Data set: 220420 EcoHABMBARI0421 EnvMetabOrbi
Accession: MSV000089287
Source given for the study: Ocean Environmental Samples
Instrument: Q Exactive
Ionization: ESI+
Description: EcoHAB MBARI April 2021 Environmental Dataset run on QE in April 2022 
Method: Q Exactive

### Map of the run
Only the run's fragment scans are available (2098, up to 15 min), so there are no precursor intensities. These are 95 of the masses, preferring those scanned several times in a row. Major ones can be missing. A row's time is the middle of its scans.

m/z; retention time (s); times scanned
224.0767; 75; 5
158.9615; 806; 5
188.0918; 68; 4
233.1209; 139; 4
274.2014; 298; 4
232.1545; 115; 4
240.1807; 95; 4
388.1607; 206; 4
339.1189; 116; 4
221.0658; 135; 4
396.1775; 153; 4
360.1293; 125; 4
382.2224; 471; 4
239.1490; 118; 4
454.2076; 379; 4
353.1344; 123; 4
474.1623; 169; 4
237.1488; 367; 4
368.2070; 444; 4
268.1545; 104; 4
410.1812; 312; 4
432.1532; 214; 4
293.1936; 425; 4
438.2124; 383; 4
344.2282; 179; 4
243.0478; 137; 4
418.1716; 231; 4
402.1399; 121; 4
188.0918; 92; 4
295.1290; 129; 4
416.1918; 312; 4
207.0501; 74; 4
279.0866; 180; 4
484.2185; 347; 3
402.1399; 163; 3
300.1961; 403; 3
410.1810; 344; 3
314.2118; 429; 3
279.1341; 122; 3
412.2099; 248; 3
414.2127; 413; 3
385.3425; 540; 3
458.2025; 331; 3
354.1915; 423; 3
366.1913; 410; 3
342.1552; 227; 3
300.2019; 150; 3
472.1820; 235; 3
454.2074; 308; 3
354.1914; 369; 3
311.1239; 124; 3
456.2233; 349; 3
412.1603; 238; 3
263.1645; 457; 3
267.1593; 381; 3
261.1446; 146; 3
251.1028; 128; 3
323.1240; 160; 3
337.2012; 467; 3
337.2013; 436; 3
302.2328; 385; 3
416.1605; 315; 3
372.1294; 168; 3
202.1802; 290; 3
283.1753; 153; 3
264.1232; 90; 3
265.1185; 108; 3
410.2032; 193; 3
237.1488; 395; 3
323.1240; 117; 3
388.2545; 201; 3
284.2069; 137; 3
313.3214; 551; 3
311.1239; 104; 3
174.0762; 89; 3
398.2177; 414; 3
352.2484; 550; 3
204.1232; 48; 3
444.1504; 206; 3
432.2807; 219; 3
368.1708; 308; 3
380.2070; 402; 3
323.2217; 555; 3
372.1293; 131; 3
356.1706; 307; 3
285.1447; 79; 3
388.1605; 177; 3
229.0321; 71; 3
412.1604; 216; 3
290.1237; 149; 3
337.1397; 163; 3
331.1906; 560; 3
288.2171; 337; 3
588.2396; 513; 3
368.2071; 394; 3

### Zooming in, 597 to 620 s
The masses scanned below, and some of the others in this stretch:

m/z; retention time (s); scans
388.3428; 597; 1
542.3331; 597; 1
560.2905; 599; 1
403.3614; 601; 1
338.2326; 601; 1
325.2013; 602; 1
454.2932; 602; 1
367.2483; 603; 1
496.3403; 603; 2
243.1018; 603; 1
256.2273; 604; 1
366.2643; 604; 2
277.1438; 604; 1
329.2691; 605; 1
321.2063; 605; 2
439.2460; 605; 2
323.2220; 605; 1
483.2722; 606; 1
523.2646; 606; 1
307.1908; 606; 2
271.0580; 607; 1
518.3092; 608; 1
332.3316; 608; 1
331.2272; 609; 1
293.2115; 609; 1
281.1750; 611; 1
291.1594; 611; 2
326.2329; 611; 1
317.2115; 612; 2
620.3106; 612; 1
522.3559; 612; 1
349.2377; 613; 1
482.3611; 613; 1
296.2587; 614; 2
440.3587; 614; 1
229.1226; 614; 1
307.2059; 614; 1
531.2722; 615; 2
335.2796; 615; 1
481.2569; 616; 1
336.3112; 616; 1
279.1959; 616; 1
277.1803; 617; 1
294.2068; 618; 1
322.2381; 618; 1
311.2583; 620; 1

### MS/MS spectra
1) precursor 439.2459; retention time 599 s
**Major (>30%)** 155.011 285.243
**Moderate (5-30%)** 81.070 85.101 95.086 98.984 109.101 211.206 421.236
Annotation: Ion formula C20H40O8P+; adduct and structure open.
Peaks:
  81.070 = C6H9+
  85.101 = C6H13+
  95.086 = C7H11+
  98.984 = H4O4P+
  109.101 = C8H13+
  155.011 = C3H8O5P+
  211.206 = C14H27O+
  285.243 = C17H33O3+
  421.236 = C20H38O7P+ (loss of H2O)

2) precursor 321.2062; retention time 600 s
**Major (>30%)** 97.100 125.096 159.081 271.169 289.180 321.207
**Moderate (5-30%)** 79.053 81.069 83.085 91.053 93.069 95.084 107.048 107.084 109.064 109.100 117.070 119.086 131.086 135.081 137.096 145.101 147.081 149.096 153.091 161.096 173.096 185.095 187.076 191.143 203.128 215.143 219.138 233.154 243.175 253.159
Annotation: C19H29O4+; most likely C19H28O4 as [M+H]+. No structure assigned.
Peaks:
  79.053 = C6H7+
  117.070 = C9H9+
  119.086 = C9H11+
  125.096 = C8H13O+
  131.086 = C10H11+
  135.081 = C9H11O+
  137.096 = C9H13O+
  145.101 = C11H13+
  147.081 = C10H11O+
  149.096 = C10H13O+
  153.091 = C9H13O2+
  159.081 = C11H11O+
  161.096 = C11H13O+
  173.096 = C12H13O+
  191.143 = C13H19O+
  203.128 = C10H19O4+
  215.143 = C15H19O+
  219.138 = C14H19O2+
  233.154 = C15H21O2+ (loss of C4H8O2)
  243.175 = C17H23O+ (loss of C2H6O3)
  253.159 = C18H21O+
  271.169 = C18H23O2+
  289.180 = C18H25O3+ (loss of CH4O)
  321.207 = C19H29O4+ precursor

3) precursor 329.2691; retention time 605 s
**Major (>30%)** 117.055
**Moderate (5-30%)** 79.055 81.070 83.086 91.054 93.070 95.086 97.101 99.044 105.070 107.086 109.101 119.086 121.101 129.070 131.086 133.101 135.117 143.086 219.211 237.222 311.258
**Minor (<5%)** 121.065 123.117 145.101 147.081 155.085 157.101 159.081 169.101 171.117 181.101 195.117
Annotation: Ion formula C19H37O4+; adduct and structure open.
Peaks:
  79.055 = C6H7+
  81.070 = C6H9+
  83.086 = C6H11+
  91.054 = C7H7+
  93.070 = C7H9+
  95.086 = C7H11+
  97.101 = C7H13+
  99.044 = C5H7O2+
  105.070 = C8H9+
  107.086 = C8H11+
  109.101 = C8H13+
  117.055 = C5H9O3+
  119.086 = C9H11+
  121.065 = C8H9O+
  121.101 = C9H13+
  123.117 = C9H15+
  129.070 = C10H9+
  131.086 = C10H11+
  133.101 = C10H13+
  135.117 = C10H15+
  143.086 = C11H11+
  145.101 = C11H13+
  147.081 = C10H11O+
  157.101 = C12H13+
  171.117 = C13H15+
  219.211 = C16H27+
  237.222 = C16H29O+ (loss of C3H8O3)
  311.258 = C19H35O3+ (loss of H2O)

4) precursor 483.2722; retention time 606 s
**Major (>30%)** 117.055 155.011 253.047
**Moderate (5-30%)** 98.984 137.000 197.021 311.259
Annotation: Lipid LPG 16:1 (C22H43O9P, [M+H]+); chains and positions are not fixed.
Peaks:
  98.984 = H4O4P+
  117.055 = C5H9O3+
  137.000 = C3H6O4P+
  155.011 = C3H8O5P+
  197.021 = C5H10O6P+
  253.047 = C8H14O7P+
  311.259 = C19H35O3+

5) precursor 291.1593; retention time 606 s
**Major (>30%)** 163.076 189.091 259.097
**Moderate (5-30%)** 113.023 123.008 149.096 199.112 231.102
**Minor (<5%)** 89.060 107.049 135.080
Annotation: C17H23O4+; most likely C17H22O4 as [M+H]+. No structure assigned.
Peaks:
  107.049 = C7H7O+
  113.023 = C5H5O3+
  135.080 = C9H11O+
  149.096 = C10H13O+
  163.076 = C10H11O2+
  189.091 = C12H13O2+
  199.112 = C14H15O+ (loss of C3H8O3)
  231.102 = C14H15O3+ (loss of C3H8O)

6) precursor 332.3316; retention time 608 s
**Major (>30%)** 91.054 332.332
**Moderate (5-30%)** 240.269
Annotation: Ion formula C23H42N+; adduct and structure open. Likely class: Benzene and substituted derivatives.
Peaks:
  91.054 = C7H7+
  240.269 = C16H34N+ (loss of C7H8)
  332.332 = C23H42N+ precursor

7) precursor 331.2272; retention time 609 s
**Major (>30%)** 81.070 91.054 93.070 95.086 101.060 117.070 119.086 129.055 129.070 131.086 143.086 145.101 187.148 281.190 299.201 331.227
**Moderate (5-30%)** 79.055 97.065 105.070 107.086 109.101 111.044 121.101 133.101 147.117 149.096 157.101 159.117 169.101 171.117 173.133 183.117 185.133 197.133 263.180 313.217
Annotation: Ion formula C21H31O3+; adduct and structure open.
Peaks:
  79.055 = C6H7+
  81.070 = C6H9+
  91.054 = C7H7+
  93.070 = C7H9+
  95.086 = C7H11+
  97.065 = C6H9O+
  101.060 = C5H9O2+
  105.070 = C8H9+
  107.086 = C8H11+
  109.101 = C8H13+
  111.044 = C6H7O2+
  117.070 = C9H9+
  119.086 = C9H11+
  121.101 = C9H13+
  129.055 = C6H9O3+
  129.070 = C10H9+
  131.086 = C10H11+
  133.101 = C10H13+
  143.086 = C11H11+
  145.101 = C11H13+
  147.117 = C11H15+
  149.096 = C10H13O+
  157.101 = C12H13+
  159.117 = C12H15+
  169.101 = C13H13+
  171.117 = C13H15+
  173.133 = C13H17+
  183.117 = C14H15+
  185.133 = C14H17+
  187.148 = C14H19+
  197.133 = C15H17+
  263.180 = C20H23+
  281.190 = C20H25O+
  299.201 = C20H27O2+ (loss of CH4O)
  313.217 = C21H29O2+ (loss of H2O)
  331.227 = C21H31O3+ precursor

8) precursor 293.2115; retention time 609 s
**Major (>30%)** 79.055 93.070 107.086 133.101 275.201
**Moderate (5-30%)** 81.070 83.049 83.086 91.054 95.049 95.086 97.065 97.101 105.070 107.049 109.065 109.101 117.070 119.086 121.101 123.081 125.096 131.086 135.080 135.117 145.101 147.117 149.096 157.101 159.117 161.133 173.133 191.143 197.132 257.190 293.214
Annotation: Ion formula C18H29O3+; adduct and structure open.
Peaks:
  79.055 = C6H7+
  81.070 = C6H9+
  83.049 = C5H7O+
  83.086 = C6H11+
  91.054 = C7H7+
  93.070 = C7H9+
  95.049 = C6H7O+
  95.086 = C7H11+
  97.065 = C6H9O+
  97.101 = C7H13+
  105.070 = C8H9+
  107.049 = C7H7O+
  107.086 = C8H11+
  109.065 = C7H9O+
  109.101 = C8H13+
  117.070 = C9H9+
  119.086 = C9H11+
  121.101 = C9H13+
  123.081 = C8H11O+
  125.096 = C8H13O+
  131.086 = C10H11+
  133.101 = C10H13+
  135.080 = C9H11O+
  135.117 = C10H15+
  145.101 = C11H13+
  147.117 = C11H15+
  149.096 = C10H13O+
  157.101 = C12H13+
  159.117 = C12H15+
  161.133 = C12H17+
  173.133 = C13H17+
  191.143 = C13H19O+
  197.132 = C15H17+
  257.190 = C18H25O+ (loss of 2 H2O)
  275.201 = C18H27O2+ (loss of H2O)
  293.214 = C18H29O3+ precursor

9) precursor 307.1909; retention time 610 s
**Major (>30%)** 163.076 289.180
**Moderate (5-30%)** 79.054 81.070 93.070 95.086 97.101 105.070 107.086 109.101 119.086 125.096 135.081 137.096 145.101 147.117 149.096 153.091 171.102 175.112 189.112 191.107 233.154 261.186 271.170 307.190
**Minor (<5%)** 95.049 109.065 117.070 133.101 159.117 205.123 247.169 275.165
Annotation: Tentatively the lipid FA 18:5;O2 (C18H26O4, [M+H]+).
Peaks:
  79.054 = C6H7+
  81.070 = C6H9+
  93.070 = C7H9+
  95.049 = C6H7O+
  95.086 = C7H11+
  97.101 = C7H13+
  105.070 = C8H9+
  107.086 = C8H11+
  109.065 = C7H9O+
  109.101 = C8H13+
  117.070 = C9H9+
  119.086 = C9H11+
  125.096 = C8H13O+
  133.101 = C10H13+
  135.081 = C9H11O+
  137.096 = C9H13O+
  145.101 = C11H13+
  147.117 = C11H15+
  149.096 = C10H13O+
  153.091 = C9H13O2+
  159.117 = C12H15+
  163.076 = C10H11O2+
  171.102 = C9H15O3+
  175.112 = C12H15O+
  189.112 = C9H17O4+
  191.107 = C12H15O2+
  205.123 = C13H17O2+
  233.154 = C15H21O2+ (loss of C3H6O2)
  247.169 = C16H23O2+ (loss of C2H4O2)
  261.186 = C17H25O2+ (loss of CH2O2)
  271.170 = C18H23O2+ (loss of 2 H2O)
  275.165 = C17H23O3+ (loss of CH4O)
  289.180 = C18H25O3+ (loss of H2O)
  307.190 = C18H27O4+ precursor

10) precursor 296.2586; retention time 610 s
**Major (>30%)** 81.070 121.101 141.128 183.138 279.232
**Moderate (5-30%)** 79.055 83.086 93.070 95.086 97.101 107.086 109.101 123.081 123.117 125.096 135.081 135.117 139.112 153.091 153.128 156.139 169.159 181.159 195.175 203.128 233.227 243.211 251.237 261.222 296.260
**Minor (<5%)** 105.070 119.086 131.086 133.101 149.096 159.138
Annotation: Ion formula C18H34NO2+; adduct and structure open.
Peaks:
  79.055 = C6H7+
  81.070 = C6H9+
  83.086 = C6H11+
  93.070 = C7H9+
  95.086 = C7H11+
  97.101 = C7H13+
  105.070 = C8H9+
  107.086 = C8H11+
  109.101 = C8H13+
  119.086 = C9H11+
  121.101 = C9H13+
  123.081 = C8H11O+
  123.117 = C9H15+
  125.096 = C8H13O+
  131.086 = C10H11+
  133.101 = C10H13+
  135.081 = C9H11O+
  135.117 = C10H15+
  139.112 = C9H15O+
  141.128 = C9H17O+
  149.096 = C10H13O+
  153.091 = C9H13O2+
  153.128 = C10H17O+
  156.139 = C9H18NO+
  159.138 = C9H19O2+
  169.159 = C11H21O+
  181.159 = C12H21O+
  183.138 = C11H19O2+
  195.175 = C13H23O+
  233.227 = C17H29+ (loss of CH5NO2)
  243.211 = C18H27+ (loss of 2 H2O + NH3)
  251.237 = C17H31O+ (loss of CH3NO)
  261.222 = C18H29O+ (loss of H2O + NH3)
  279.232 = C18H31O2+ (loss of NH3)
  296.260 = C18H34NO2+ precursor

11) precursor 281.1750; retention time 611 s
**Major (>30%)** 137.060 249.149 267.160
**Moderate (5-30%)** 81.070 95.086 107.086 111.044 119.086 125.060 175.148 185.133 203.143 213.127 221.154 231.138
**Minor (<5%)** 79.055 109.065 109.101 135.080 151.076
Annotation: C16H25O4+; most likely C16H24O4 as [M+H]+. No structure assigned.
Peaks:
  79.055 = C6H7+
  81.070 = C6H9+
  95.086 = C7H11+
  107.086 = C8H11+
  109.065 = C7H9O+
  109.101 = C8H13+
  111.044 = C6H7O2+
  119.086 = C9H11+
  125.060 = C7H9O2+
  135.080 = C9H11O+
  137.060 = C8H9O2+
  151.076 = C9H11O2+
  175.148 = C13H19+
  185.133 = C14H17+
  203.143 = C14H19O+ (loss of C2H6O3)
  213.127 = C15H17O+
  221.154 = C14H21O2+ (loss of C2H4O2)
  231.138 = C15H19O2+
  249.149 = C15H21O3+ (loss of CH4O)
  267.160 = C15H23O4+ (loss of CH2)

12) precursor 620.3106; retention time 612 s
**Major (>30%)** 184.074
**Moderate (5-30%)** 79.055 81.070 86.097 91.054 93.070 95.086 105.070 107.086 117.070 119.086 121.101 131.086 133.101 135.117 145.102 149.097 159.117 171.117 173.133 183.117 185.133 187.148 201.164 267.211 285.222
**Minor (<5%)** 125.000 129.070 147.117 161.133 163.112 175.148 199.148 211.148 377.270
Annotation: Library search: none. No formula scored well. Fragments with one fitting formula: 173.133 C13H17+, 171.117 C13H15+, 159.117 C12H15+, 149.097 C10H13O+, 145.102 C11H13+, 135.117 C10H15+, 133.101 C10H13+, 131.086 C10H11+, 121.101 C9H13+, 119.086 C9H11+, 117.070 C9H9+, 107.086 C8H11+, 105.070 C8H9+, 95.086 C7H11+, 93.070 C7H9+, 91.054 C7H7+, 86.097 C5H12N+, 81.070 C6H9+, 79.055 C6H7+.

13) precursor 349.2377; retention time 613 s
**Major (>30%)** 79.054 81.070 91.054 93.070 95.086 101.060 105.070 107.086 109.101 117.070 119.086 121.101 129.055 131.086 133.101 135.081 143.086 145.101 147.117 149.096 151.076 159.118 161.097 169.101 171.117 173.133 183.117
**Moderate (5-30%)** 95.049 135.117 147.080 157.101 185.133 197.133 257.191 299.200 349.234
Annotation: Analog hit: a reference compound | CC1=CC(=O)C(=O)C(C)CC(CO)C(C)CC2C=C(C)C2CC1 | [M+H]+ | delta +30.0106 | +CH2O. 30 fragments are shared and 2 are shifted. Ion C21H33O4+, neutral C21H32O4. Treat the relationship as a lead only.
Peaks:
  79.054 = C6H7+
  81.070 = C6H9+
  91.054 = C7H7+
  93.070 = C7H9+
  95.086 = C7H11+
  105.070 = C8H9+
  107.086 = C8H11+
  109.101 = C8H13+
  117.070 = C9H9+
  119.086 = C9H11+
  121.101 = C9H13+
  131.086 = C10H11+
  133.101 = C10H13+
  135.081 = C9H11O+
  135.117 = C10H15+
  143.086 = C11H11+
  145.101 = C11H13+
  147.080 = C10H11O+
  147.117 = C11H15+
  149.096 = C10H13O+
  157.101 = C12H13+
  159.118 = C12H15+
  161.097 = C11H13O+
  169.101 = C13H13+
  171.117 = C13H15+
  173.133 = C13H17+
  183.117 = C14H15+
  185.133 = C14H17+
  257.191 = C18H25O+ (loss of C3H8O3)
  349.234 = C21H33O4+ precursor

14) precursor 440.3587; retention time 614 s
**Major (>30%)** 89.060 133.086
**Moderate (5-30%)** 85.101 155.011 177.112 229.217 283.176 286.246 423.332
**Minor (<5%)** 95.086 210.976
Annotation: C22H50NO7+; most likely C22H46O7 as [M+NH4]+. No structure assigned.
Possible structures for C22H46O7 [M+NH4]+ (probability):
  CCCCCCCCCCOCCOCCOCCOCCOCCOCCO (0.45)
  CC(C)CCCCCCCOCCOCCOCCOCCOCCOCCO (0.06)
  other (0.49)
Peaks:
  85.101 = C6H13+
  89.060 = C4H9O2+
  95.086 = C7H11+
  133.086 = C6H13O3+
  177.112 = C8H17O4+
  229.217 = C14H29O2+
  283.176 = C12H27O7+
  423.332 = C22H47O7+ (loss of NH3)

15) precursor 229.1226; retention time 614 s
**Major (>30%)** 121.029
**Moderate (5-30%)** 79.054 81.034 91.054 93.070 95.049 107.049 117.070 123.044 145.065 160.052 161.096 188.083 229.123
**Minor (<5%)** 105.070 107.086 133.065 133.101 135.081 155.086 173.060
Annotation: Ion formula C15H17O2+; adduct and structure open.
Peaks:
  79.054 = C6H7+
  81.034 = C5H5O+
  91.054 = C7H7+
  93.070 = C7H9+
  95.049 = C6H7O+
  105.070 = C8H9+
  107.049 = C7H7O+
  107.086 = C8H11+
  117.070 = C9H9+
  121.029 = C7H5O2+
  123.044 = C7H7O2+
  133.065 = C9H9O+ (loss of C6H8O)
  133.101 = C10H13+ (loss of C5H4O2)
  135.081 = C9H11O+ (loss of C6H6O)
  145.065 = C10H9O+ (loss of C5H8O)
  155.086 = C12H11+ (loss of C3H6O2)
  160.052 = C10H8O2+•
  161.096 = C11H13O+ (loss of C4H4O)
  173.060 = C11H9O2+ (loss of C4H8)
  229.123 = C15H17O2+ precursor

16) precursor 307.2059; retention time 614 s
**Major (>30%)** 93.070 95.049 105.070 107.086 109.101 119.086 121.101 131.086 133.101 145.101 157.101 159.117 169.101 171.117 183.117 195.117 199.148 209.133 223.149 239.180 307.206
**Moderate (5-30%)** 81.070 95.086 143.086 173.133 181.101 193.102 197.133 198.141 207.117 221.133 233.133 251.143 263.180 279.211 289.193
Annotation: Ion formula C22H27O+; adduct and structure open.
Peaks:
  81.070 = C6H9+
  93.070 = C7H9+
  95.049 = C6H7O+
  95.086 = C7H11+
  105.070 = C8H9+
  107.086 = C8H11+
  109.101 = C8H13+
  119.086 = C9H11+
  121.101 = C9H13+
  131.086 = C10H11+
  133.101 = C10H13+
  143.086 = C11H11+
  145.101 = C11H13+
  157.101 = C12H13+
  159.117 = C12H15+
  169.101 = C13H13+
  171.117 = C13H15+
  173.133 = C13H17+
  181.101 = C14H13+
  183.117 = C14H15+
  193.102 = C15H13+
  195.117 = C15H15+
  197.133 = C15H17+
  198.141 = C15H18+•
  199.148 = C15H19+
  207.117 = C16H15+
  209.133 = C16H17+ (loss of C6H10O)
  221.133 = C17H17+ (loss of C5H10O)
  223.149 = C17H19+ (loss of C5H8O)
  233.133 = C18H17+ (loss of C4H10O)
  239.180 = C18H23+ (loss of C4H4O)
  251.143 = C18H19O+ (loss of C4H8)
  263.180 = C20H23+ (loss of C2H4O)
  279.211 = C21H27+ (loss of CO)
  307.206 = C22H27O+ precursor

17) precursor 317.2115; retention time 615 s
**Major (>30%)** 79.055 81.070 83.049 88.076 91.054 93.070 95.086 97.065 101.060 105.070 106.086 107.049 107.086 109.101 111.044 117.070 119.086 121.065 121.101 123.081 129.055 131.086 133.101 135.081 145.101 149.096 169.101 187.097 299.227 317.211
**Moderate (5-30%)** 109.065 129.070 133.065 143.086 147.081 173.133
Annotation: C20H29O3+; most likely C20H28O3 as [M+H]+. No structure assigned.
Peaks:
  79.055 = C6H7+
  81.070 = C6H9+
  83.049 = C5H7O+
  91.054 = C7H7+
  93.070 = C7H9+
  95.086 = C7H11+
  97.065 = C6H9O+
  101.060 = C5H9O2+
  105.070 = C8H9+
  107.049 = C7H7O+
  107.086 = C8H11+
  109.065 = C7H9O+
  109.101 = C8H13+
  111.044 = C6H7O2+
  117.070 = C9H9+
  119.086 = C9H11+
  121.065 = C8H9O+
  121.101 = C9H13+
  123.081 = C8H11O+
  129.055 = C6H9O3+
  129.070 = C10H9+
  131.086 = C10H11+
  133.065 = C9H9O+
  133.101 = C10H13+
  135.081 = C9H11O+
  143.086 = C11H11+
  145.101 = C11H13+
  147.081 = C10H11O+
  149.096 = C10H13O+
  169.101 = C13H13+
  173.133 = C13H17+
  317.211 = C20H29O3+ precursor

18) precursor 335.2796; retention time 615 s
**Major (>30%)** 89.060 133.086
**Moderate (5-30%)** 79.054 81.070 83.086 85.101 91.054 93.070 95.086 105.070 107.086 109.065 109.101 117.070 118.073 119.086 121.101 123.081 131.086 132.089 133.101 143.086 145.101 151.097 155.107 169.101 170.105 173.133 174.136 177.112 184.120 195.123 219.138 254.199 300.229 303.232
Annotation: C18H39O5+; most likely C18H38O5 as [M+H]+. No structure assigned.
Possible structures for C18H38O5 [M+H]+ (probability):
  2-[2-[2-(2-decoxyethoxy)ethoxy]ethoxy]ethanol, CCCCCCCCCCOCCOCCOCCOCCO (0.17)
  other (0.83)
Peaks:
  79.054 = C6H7+
  81.070 = C6H9+
  83.086 = C6H11+
  85.101 = C6H13+
  91.054 = C7H7+
  93.070 = C7H9+
  95.086 = C7H11+
  105.070 = C8H9+
  107.086 = C8H11+
  109.065 = C7H9O+
  109.101 = C8H13+
  117.070 = C9H9+
  119.086 = C9H11+
  121.101 = C9H13+
  123.081 = C8H11O+
  131.086 = C10H11+
  133.101 = C10H13+
  145.101 = C11H13+
  151.097 = C6H15O4+
  155.107 = C9H15O2+
  173.133 = C13H17+
  195.123 = C8H19O5+

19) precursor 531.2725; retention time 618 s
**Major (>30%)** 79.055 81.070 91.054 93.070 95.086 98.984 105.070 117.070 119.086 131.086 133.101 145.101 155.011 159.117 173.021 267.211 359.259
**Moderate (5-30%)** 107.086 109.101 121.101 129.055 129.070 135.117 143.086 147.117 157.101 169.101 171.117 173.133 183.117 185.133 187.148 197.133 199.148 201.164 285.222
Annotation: Tentatively the lipid LPG 20:5 (C26H43O9P, [M+H]+).
Peaks:
  79.055 = C6H7+
  81.070 = C6H9+
  91.054 = C7H7+
  93.070 = C7H9+
  95.086 = C7H11+
  98.984 = H4O4P+
  105.070 = C8H9+
  107.086 = C8H11+
  109.101 = C8H13+
  117.070 = C9H9+
  119.086 = C9H11+
  121.101 = C9H13+
  129.055 = C6H9O3+
  129.070 = C10H9+
  131.086 = C10H11+
  133.101 = C10H13+
  135.117 = C10H15+
  143.086 = C11H11+
  145.101 = C11H13+
  147.117 = C11H15+
  155.011 = C3H8O5P+
  157.101 = C12H13+
  159.117 = C12H15+
  169.101 = C13H13+
  171.117 = C13H15+
  173.021 = C3H10O6P+
  173.133 = C13H17+
  183.117 = C14H15+
  185.133 = C14H17+
  187.148 = C14H19+
  197.133 = C15H17+
  199.148 = C15H19+
  201.164 = C15H21+
  267.211 = C20H27+
  285.222 = C20H29O+
  359.259 = C23H35O3+

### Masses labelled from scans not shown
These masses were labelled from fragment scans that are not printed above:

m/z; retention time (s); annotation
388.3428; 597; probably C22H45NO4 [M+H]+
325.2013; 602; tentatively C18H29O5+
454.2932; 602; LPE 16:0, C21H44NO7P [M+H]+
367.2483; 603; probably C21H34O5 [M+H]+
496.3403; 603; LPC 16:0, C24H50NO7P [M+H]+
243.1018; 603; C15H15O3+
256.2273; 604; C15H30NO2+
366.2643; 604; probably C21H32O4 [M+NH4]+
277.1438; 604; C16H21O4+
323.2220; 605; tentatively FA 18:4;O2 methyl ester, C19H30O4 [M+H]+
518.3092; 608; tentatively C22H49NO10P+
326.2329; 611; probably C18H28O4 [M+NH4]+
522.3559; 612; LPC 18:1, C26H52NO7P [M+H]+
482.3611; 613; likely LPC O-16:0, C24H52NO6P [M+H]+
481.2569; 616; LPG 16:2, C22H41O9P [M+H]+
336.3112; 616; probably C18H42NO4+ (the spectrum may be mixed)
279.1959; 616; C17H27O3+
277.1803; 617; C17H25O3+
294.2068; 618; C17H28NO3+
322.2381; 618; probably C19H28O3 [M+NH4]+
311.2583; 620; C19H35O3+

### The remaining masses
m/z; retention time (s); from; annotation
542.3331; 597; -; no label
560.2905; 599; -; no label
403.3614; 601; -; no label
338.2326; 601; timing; probably [M+NH4]+ of the molecule that gives 321.2063 (C19H28O4)
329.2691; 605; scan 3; C19H37O4+
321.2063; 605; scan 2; probably C19H28O4 [M+H]+
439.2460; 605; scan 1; C20H40O8P+
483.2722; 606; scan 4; LPG 16:1, C22H43O9P [M+H]+
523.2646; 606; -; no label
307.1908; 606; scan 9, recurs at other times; tentatively FA 18:5;O2, C18H26O4 [M+H]+ (perhaps background, or a peak's tail)
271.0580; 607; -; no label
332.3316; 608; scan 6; C23H42N+
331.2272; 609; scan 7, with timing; probably [M+H-H2O]+ of the molecule that gives 349.2377 (C21H32O4)
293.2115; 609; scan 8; C18H29O3+
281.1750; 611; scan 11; probably C16H24O4 [M+H]+
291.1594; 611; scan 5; probably C17H22O4 [M+H]+
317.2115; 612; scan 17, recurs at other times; probably C20H28O3 [M+H]+ (perhaps background, or a peak's tail)
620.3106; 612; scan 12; no label
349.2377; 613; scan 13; probably C21H32O4 [M+H]+
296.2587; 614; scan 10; C18H34NO2+
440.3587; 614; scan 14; probably C22H46O7 [M+NH4]+
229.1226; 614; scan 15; C15H17O2+
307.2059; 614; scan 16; C22H27O+
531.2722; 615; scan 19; tentatively LPG 20:5, C26H43O9P [M+H]+
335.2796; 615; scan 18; probably C18H38O5 [M+H]+

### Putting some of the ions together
- At 605 s, 2 masses probably come from one molecule, C19H28O4: 321.2063 [M+H]+ and 338.2326 [M+NH4]+.
- At 613 s, 2 masses probably come from one molecule, C21H32O4: 349.2377 [M+H]+ and 331.2272 [M+H-H2O]+.